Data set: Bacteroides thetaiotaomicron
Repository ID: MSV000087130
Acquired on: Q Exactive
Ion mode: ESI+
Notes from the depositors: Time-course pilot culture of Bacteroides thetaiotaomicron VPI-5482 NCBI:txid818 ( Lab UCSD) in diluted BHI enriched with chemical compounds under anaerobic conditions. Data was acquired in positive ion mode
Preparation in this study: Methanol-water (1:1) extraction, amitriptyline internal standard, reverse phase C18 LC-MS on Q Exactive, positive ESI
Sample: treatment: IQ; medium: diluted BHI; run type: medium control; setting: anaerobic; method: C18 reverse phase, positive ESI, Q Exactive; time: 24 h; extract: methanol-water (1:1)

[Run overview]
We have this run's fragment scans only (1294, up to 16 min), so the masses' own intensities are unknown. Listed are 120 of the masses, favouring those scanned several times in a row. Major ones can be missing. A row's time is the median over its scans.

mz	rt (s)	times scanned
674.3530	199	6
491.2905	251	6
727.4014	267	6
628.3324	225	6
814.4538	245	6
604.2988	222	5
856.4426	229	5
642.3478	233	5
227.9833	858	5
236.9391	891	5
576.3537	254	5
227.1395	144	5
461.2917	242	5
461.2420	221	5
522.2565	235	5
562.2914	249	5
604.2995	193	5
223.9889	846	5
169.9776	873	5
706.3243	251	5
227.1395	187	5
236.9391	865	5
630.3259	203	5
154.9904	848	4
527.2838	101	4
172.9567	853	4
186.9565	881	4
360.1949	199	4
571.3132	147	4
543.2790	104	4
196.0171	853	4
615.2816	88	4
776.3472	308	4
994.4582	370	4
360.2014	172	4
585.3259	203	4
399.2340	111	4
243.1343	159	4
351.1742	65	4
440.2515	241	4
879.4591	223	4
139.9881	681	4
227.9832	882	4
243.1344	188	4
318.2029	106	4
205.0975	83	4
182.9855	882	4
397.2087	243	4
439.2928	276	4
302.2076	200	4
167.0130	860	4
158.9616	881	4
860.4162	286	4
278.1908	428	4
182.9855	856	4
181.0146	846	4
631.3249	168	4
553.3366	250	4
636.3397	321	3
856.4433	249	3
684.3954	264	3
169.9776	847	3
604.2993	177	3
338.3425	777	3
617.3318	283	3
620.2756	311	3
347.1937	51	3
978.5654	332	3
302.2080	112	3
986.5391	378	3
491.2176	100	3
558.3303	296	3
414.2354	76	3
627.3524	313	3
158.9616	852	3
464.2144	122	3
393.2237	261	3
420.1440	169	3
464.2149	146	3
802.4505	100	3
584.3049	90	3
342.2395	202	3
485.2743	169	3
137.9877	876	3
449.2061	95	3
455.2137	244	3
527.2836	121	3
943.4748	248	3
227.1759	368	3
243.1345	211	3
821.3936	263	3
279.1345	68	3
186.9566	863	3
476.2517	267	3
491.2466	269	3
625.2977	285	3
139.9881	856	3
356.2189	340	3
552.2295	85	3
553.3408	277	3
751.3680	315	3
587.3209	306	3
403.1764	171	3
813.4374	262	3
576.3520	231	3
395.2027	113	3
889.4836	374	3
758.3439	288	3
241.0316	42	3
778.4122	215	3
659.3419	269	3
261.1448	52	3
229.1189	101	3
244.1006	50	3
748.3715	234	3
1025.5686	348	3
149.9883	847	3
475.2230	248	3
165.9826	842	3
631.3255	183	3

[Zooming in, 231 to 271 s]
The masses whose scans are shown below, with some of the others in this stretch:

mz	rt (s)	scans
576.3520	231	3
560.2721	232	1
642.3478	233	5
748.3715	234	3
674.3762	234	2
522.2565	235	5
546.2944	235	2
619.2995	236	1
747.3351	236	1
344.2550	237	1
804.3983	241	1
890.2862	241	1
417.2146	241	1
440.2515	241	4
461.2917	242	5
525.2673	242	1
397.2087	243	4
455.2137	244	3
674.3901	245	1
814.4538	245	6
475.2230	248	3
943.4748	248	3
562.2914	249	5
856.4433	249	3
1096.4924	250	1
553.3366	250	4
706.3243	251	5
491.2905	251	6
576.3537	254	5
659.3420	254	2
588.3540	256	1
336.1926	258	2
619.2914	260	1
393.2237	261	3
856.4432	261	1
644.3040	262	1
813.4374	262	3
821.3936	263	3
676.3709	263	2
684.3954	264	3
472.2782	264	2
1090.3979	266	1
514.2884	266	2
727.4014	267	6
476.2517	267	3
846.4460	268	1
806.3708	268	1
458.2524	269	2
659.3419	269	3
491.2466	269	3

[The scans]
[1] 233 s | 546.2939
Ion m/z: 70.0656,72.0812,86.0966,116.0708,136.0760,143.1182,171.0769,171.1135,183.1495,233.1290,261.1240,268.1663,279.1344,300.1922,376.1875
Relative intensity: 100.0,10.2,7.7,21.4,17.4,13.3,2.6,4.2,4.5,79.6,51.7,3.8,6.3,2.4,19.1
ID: Tentatively CC(N)C(=O)NC(C(=O)N1CCCC1C(=O)NC(Cc1ccc(O)cc1)C(=O)N1CCCC1C(=O)O)C(C)C or a related isomer (C27H39N5O7, [M+H]+). Confidence 0.58. Class: Polypeptides.
Annotated peaks:
  376.1875 = C19H26N3O5+
  279.1344 = C14H19N2O4+
  261.1240 = C14H17N2O3+
  233.1290 = C13H17N2O2+
  183.1495 = C10H19N2O+
  171.1135 = C8H15N2O2+
  143.1182 = C7H15N2O+
  136.0760 = C8H10NO+
  116.0708 = C5H10NO2+
  86.0966 = C5H12N+
  72.0812 = C4H10N+
  70.0656 = C4H8N+

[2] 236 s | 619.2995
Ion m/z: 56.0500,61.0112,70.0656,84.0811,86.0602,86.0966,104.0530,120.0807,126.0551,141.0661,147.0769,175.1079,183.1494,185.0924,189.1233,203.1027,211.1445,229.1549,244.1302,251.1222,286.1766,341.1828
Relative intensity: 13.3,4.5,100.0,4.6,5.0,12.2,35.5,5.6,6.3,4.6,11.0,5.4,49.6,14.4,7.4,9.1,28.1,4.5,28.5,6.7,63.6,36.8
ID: Low-mass fragments fit 147.0769 C5H11N2O3+, 126.0551 C6H8NO2+, 120.0807 C8H10N+, 86.0966 C5H12N+, 86.0602 C4H8NO+, 70.0656 C4H8N+, 56.0500 C3H6N+.

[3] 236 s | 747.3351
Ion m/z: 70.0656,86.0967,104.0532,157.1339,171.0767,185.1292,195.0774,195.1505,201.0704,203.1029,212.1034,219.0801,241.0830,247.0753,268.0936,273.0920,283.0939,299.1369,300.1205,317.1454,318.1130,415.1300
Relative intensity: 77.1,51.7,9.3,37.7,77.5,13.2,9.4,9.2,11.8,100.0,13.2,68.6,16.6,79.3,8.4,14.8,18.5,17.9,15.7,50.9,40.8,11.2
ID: Low-mass fragments fit 171.0767 C7H11N2O3+, 157.1339 C8H17N2O+, 86.0967 C5H12N+, 70.0656 C4H8N+. Ranked ion formulas (unconfirmed): C37H51N2O14+, score 0.12.

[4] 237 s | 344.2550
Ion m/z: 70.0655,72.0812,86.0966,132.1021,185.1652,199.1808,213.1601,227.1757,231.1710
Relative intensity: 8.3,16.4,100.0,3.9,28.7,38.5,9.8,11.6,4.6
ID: Tentatively Val-Leu-Ile, CCC(C)C(NC(=O)C(CC(C)C)NC(=O)C(N)C(C)C)C(=O)O or a related isomer (C17H33N3O4, [M+H]+). Confidence 0.51.
Annotated peaks:
  231.1710 = C11H23N2O3+
  227.1757 = C12H23N2O2+
  213.1601 = C11H21N2O2+
  199.1808 = C11H23N2O+
  185.1652 = C10H21N2O+
  86.0966 = C5H12N+
  72.0812 = C4H10N+
  70.0655 = C4H8N+

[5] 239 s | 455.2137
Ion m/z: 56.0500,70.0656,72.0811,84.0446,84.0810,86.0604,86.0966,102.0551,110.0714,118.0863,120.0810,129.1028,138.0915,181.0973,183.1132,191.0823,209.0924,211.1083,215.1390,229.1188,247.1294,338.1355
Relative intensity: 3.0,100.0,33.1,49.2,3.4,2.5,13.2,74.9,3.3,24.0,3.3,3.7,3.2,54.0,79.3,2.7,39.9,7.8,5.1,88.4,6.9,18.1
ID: Ion C20H31N4O8+, likely [M+H]+ of C20H30N4O8; structure open. Confidence 0.87.
Annotated peaks:
  338.1355 = C15H20N3O6+
  247.1294 = C10H19N2O5+
  229.1188 = C10H17N2O4+
  215.1390 = C10H19N2O3+
  211.1083 = C10H15N2O3+
  209.0924 = C10H13N2O3+
  183.1132 = C9H15N2O2+
  181.0973 = C9H13N2O2+
  118.0863 = C5H12NO2+
  102.0551 = C4H8NO2+
  86.0966 = C5H12N+
  84.0446 = C4H6NO+
  72.0811 = C4H10N+
  70.0656 = C4H8N+
Ranked candidates for C20H32N4O9 [M+H-H2O]+:
  10% CC(C)C(NC(=O)C(CCC(=O)O)NC(=O)C1CCCN1C(=O)C(N)CCC(=O)O)C(=O)O (in silico)
  90% something else

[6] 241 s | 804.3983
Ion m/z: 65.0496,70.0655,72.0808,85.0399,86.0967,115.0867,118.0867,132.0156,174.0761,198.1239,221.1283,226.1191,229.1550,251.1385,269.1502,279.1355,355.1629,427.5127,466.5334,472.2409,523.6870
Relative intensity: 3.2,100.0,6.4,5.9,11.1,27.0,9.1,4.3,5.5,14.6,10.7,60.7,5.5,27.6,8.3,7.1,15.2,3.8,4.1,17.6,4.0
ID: Low-mass fragments fit 118.0867 C5H12NO2+, 115.0867 C5H11N2O+, 86.0967 C5H12N+, 85.0399 C3H5N2O+, 72.0808 C4H10N+, 70.0655 C4H8N+.

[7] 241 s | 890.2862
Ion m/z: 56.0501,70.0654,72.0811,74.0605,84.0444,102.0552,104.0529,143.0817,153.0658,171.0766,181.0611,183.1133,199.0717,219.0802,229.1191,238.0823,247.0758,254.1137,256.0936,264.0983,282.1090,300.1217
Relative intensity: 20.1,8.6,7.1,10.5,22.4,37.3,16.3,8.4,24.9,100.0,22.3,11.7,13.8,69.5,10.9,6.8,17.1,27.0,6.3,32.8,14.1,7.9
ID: Low-mass fragments fit 171.0766 C7H11N2O3+, 153.0658 C7H9N2O2+, 143.0817 C6H11N2O2+, 102.0552 C4H8NO2+, 84.0444 C4H6NO+, 74.0605 C3H8NO+, 72.0811 C4H10N+, 70.0654 C4H8N+, 56.0501 C3H6N+.

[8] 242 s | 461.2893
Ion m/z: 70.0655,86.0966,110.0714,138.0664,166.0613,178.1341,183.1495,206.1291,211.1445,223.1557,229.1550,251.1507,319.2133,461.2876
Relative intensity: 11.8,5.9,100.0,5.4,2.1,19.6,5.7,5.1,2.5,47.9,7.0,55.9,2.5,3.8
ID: Low-mass fragments fit 138.0664 C6H8N3O+, 110.0714 C5H8N3+, 86.0966 C5H12N+, 70.0655 C4H8N+.

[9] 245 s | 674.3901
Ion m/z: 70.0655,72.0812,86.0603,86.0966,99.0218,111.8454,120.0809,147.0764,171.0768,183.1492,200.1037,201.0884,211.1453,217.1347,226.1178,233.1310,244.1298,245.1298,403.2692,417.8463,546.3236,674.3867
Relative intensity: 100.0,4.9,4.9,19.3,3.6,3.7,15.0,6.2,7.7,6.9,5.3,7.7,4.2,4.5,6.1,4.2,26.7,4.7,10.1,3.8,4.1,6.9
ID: Ion C33H52N7O8+, likely [M+H]+ of C33H51N7O8; structure open. Confidence 0.87.
Annotated peaks:
  674.3867 = C33H52N7O8+ precursor
  546.3236 = C23H44N7O8+
  403.2692 = C21H39O7+
  245.1298 = C14H17N2O2+
  244.1298 = C10H18N3O4+
  217.1347 = C13H17N2O+
  211.1453 = C11H19N2O2+
  201.0884 = C9H9N6+
  200.1037 = C8H14N3O3+
  183.1492 = C10H19N2O+
  171.0768 = C7H11N2O3+
  147.0764 = C5H11N2O3+
  120.0809 = C8H10N+
  86.0966 = C5H12N+
  86.0603 = C4H8NO+
  72.0812 = C4H10N+
  70.0655 = C4H8N+

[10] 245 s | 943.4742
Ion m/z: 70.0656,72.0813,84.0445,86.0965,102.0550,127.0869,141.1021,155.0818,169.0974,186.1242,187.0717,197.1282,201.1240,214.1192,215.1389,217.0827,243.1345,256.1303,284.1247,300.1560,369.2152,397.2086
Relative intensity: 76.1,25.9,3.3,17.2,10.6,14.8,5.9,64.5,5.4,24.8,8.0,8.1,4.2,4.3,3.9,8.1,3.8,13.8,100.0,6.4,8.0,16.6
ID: Ion C40H67N10O16+, likely [M+H]+ of C40H66N10O16; structure open. Confidence 0.74.
Annotated peaks:
  284.1247 = C12H18N3O5+
  214.1192 = C9H16N3O3+
  201.1240 = C9H17N2O3+
  197.1282 = C10H17N2O2+
  187.0717 = C7H11N2O4+
  186.1242 = C8H16N3O2+
  169.0974 = C8H13N2O2+
  155.0818 = C7H11N2O2+
  141.1021 = C7H13N2O+
  127.0869 = C6H11N2O+
  102.0550 = C4H8NO2+
  86.0965 = C5H12N+
  72.0813 = C4H10N+
  70.0656 = C4H8N+

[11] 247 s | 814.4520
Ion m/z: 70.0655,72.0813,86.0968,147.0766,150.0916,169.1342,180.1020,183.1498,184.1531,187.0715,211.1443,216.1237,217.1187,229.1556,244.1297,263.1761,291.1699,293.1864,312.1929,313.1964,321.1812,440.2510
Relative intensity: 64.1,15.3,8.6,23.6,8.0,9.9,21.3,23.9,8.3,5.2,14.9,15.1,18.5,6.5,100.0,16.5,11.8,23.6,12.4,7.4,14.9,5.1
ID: Low-mass fragments fit 169.1342 C9H17N2O+, 150.0916 C9H12NO+, 147.0766 C5H11N2O3+, 86.0968 C5H12N+, 72.0813 C4H10N+, 70.0655 C4H8N+.

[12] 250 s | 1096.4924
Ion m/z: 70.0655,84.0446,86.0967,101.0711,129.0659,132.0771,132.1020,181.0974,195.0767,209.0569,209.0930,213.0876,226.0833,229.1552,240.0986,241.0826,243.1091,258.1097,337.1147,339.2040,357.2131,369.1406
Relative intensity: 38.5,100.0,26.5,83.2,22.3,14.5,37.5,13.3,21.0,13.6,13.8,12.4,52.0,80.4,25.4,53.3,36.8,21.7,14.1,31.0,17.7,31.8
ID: Low-mass fragments fit 132.1020 C6H14NO2+, 129.0659 C5H9N2O2+, 101.0711 C4H9N2O+, 86.0967 C5H12N+, 84.0446 C4H6NO+, 70.0655 C4H8N+.

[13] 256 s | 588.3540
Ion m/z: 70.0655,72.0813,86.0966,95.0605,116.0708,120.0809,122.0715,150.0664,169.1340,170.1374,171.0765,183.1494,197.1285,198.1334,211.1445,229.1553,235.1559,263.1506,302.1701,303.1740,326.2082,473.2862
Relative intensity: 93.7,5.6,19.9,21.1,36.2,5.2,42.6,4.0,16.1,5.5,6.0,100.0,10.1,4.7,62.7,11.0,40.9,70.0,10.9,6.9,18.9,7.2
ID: Best ion formula, uncertain: C29H46N7O6+. This scan alone may not settle the call. Confidence 0.66.
Annotated peaks:
  473.2862 = C24H37N6O4+
  303.1740 = C22H23O+
  302.1701 = C11H22N6O4+•
  263.1506 = C13H19N4O2+
  235.1559 = C12H19N4O+
  229.1553 = C11H21N2O3+
  211.1445 = C11H19N2O2+
  197.1285 = C10H17N2O2+
  183.1494 = C10H19N2O+
  171.0765 = C7H11N2O3+
  169.1340 = C9H17N2O+
  150.0664 = C7H8N3O+
  122.0715 = C6H8N3+
  120.0809 = C8H10N+
  116.0708 = C5H10NO2+
  95.0605 = C5H7N2+
  86.0966 = C5H12N+
  72.0813 = C4H10N+
  70.0655 = C4H8N+

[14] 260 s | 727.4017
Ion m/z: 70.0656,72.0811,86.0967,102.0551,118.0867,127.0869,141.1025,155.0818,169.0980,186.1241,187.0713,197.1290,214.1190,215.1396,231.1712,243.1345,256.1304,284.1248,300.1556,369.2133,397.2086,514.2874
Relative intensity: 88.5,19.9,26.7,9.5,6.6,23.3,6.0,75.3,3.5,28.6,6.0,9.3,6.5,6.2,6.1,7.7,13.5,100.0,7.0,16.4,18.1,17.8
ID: Best ion formula, uncertain: C32H55N8O11+. Confidence 0.64.
Annotated peaks:
  514.2874 = C23H40N5O8+
  300.1556 = C13H22N3O5+
  243.1345 = C11H19N2O4+
  231.1712 = C11H23N2O3+
  215.1396 = C10H19N2O3+
  214.1190 = C9H16N3O3+
  197.1290 = C10H17N2O2+
  187.0713 = C7H11N2O4+
  186.1241 = C8H16N3O2+
  155.0818 = C7H11N2O2+
  141.1025 = C7H13N2O+
  127.0869 = C6H11N2O+
  118.0867 = C5H12NO2+
  102.0551 = C4H8NO2+
  86.0967 = C5H12N+
  72.0811 = C4H10N+
  70.0656 = C4H8N+

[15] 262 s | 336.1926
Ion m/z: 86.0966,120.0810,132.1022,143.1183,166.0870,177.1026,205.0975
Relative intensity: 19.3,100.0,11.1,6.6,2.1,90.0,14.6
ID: Ion C17H26N3O4+, likely [M+H]+ of C17H25N3O4; structure open. Confidence 1.00.
Annotated peaks:
  205.0975 = C11H13N2O2+
  177.1026 = C10H13N2O+
  143.1183 = C7H15N2O+
  132.1022 = C6H14NO2+
  120.0810 = C8H10N+
  86.0966 = C5H12N+
Ranked candidates for C17H25N3O4 [M+H]+:
  20% Gly-Phe-Leu, CC(C)CC(NC(=O)C(Cc1ccccc1)NC(=O)CN)C(=O)O
  6% Gly-Phe-Ile, CCC(C)C(NC(=O)C(Cc1ccccc1)NC(=O)CN)C(=O)O
  3% Phe-Gly-Leu, CC(C)CC(NC(=O)CNC(=O)C(N)Cc1ccccc1)C(=O)O
  71% something else

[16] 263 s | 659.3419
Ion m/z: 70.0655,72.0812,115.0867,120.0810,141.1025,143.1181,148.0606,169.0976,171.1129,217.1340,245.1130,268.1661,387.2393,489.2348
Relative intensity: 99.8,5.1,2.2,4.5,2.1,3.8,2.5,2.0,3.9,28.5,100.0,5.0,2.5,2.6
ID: [M+H]+ of C32H46N6O9; probably CC(NC(=O)C(N)C(C)C)C(=O)N1CCCC1C(=O)NC(Cc1ccccc1)C(=O)N1CCCC1C(=O)NC(CCC(=O)O)C(=O)O or a near isomer. Confidence 0.74.
Annotated peaks:
  268.1661 = C13H22N3O3+
  245.1130 = C10H17N2O5+
  217.1340 = C13H17N2O+
  120.0810 = C8H10N+
  72.0812 = C4H10N+
  70.0655 = C4H8N+

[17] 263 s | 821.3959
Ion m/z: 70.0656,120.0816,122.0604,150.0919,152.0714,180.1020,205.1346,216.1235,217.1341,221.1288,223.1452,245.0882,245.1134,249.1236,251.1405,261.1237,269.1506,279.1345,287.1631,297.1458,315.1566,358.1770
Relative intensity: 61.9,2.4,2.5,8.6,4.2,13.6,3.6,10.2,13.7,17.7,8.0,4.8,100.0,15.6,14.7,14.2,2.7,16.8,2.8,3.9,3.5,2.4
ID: Best ion formula, uncertain: C38H57N6O14+. Confidence 0.72.
Annotated peaks:
  279.1345 = C14H19N2O4+
  261.1237 = C14H17N2O3+
  249.1236 = C13H17N2O3+
  245.1134 = C10H17N2O5+
  245.0882 = C8H13N4O5+
  223.1452 = C12H19N2O2+
  221.1288 = C12H17N2O2+
  217.1341 = C13H17N2O+
  216.1235 = C10H18NO4+
  180.1020 = C10H14NO2+
  152.0714 = C8H10NO2+
  150.0919 = C9H12NO+
  70.0656 = C4H8N+

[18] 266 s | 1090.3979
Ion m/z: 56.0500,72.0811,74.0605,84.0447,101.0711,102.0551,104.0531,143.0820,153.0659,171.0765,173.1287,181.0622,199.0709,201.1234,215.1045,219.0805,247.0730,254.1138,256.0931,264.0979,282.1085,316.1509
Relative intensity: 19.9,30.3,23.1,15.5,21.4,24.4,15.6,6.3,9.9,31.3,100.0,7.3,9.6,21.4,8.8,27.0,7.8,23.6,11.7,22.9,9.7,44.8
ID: Low-mass fragments fit 173.1287 C8H17N2O2+, 171.0765 C7H11N2O3+, 153.0659 C7H9N2O2+, 143.0820 C6H11N2O2+, 102.0551 C4H8NO2+, 101.0711 C4H9N2O+, 84.0447 C4H6NO+, 74.0605 C3H8NO+, 72.0811 C4H10N+, 56.0500 C3H6N+.

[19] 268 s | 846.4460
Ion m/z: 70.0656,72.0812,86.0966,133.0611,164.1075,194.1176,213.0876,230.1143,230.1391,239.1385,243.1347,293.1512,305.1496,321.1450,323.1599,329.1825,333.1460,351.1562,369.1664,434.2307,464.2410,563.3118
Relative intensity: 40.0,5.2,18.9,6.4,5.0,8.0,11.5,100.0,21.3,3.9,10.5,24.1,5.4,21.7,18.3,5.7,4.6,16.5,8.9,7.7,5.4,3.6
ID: Low-mass fragments fit 164.1075 C10H14NO+, 86.0966 C5H12N+, 72.0812 C4H10N+, 70.0656 C4H8N+.

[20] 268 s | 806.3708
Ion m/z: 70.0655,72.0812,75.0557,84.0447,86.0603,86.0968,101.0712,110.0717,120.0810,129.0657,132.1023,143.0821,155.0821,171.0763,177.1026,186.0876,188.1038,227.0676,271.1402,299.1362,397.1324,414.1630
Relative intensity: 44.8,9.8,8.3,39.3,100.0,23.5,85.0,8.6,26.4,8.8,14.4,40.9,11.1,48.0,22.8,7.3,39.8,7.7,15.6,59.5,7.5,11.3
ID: Low-mass fragments fit 171.0763 C7H11N2O3+, 155.0821 C7H11N2O2+, 143.0821 C6H11N2O2+, 132.1023 C6H14NO2+, 129.0657 C5H9N2O2+, 120.0810 C8H10N+, 110.0717 C5H8N3+, 101.0712 C4H9N2O+, 86.0968 C5H12N+, 86.0603 C4H8NO+, 84.0447 C4H6NO+, 75.0557 C2H7N2O+, 72.0812 C4H10N+, 70.0655 C4H8N+.

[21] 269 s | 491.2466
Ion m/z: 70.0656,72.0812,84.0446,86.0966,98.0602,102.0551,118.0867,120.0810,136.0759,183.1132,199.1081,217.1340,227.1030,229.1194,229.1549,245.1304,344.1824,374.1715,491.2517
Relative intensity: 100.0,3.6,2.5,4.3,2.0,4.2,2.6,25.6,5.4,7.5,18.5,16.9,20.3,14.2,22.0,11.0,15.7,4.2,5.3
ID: Low-mass fragments fit 136.0759 C8H10NO+, 120.0810 C8H10N+, 70.0656 C4H8N+.

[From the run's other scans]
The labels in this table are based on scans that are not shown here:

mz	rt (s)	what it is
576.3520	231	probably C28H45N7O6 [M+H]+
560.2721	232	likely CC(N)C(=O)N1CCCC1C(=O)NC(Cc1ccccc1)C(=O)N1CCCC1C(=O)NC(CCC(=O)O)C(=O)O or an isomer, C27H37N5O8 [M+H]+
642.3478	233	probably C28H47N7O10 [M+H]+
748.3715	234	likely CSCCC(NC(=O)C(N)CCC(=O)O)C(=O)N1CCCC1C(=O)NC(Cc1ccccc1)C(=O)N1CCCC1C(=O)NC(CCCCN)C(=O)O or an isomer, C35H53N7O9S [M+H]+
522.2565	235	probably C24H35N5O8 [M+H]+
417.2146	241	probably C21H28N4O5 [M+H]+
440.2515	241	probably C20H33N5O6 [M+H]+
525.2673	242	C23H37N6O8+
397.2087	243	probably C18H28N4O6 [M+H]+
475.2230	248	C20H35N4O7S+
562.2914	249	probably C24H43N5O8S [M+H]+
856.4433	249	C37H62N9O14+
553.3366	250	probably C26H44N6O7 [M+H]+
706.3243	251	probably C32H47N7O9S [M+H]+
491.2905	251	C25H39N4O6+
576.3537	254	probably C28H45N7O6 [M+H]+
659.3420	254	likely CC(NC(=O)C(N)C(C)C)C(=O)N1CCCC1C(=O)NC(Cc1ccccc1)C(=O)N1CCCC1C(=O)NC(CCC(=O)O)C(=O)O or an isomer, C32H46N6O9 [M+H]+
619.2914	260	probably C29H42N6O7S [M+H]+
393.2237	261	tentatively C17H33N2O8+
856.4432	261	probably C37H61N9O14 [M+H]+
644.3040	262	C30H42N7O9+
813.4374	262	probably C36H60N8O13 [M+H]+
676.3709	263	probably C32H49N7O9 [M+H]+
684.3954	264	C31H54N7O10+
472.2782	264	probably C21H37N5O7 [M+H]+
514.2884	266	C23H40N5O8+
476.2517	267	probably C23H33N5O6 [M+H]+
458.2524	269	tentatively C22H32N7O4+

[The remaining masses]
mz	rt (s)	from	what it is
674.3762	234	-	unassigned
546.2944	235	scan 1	tentatively CC(N)C(=O)NC(C(=O)N1CCCC1C(=O)NC(Cc1ccc(O)cc1)C(=O)N1CCCC1C(=O)O)C(C)C or an isomer, C27H39N5O7 [M+H]+
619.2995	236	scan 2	unassigned
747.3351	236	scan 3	unassigned
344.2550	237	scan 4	tentatively Val-Leu-Ile or an isomer, C17H33N3O4 [M+H]+
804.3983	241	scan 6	unassigned
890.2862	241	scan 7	unassigned
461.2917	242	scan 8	unassigned
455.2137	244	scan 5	probably C20H30N4O8 [M+H]+
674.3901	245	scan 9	probably C33H51N7O8 [M+H]+
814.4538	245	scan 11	unassigned
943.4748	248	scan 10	probably C40H66N10O16 [M+H]+
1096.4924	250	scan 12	unassigned
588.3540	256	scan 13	tentatively C29H46N7O6+
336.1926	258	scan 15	probably C17H25N3O4 [M+H]+
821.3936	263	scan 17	tentatively C38H57N6O14+
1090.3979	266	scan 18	unassigned
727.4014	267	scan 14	tentatively C32H55N8O11+
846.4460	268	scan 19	unassigned
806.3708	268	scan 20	unassigned
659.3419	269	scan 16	likely CC(NC(=O)C(N)C(C)C)C(=O)N1CCCC1C(=O)NC(Cc1ccccc1)C(=O)N1CCCC1C(=O)NC(CCC(=O)O)C(=O)O or an isomer, C32H46N6O9 [M+H]+
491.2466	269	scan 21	unassigned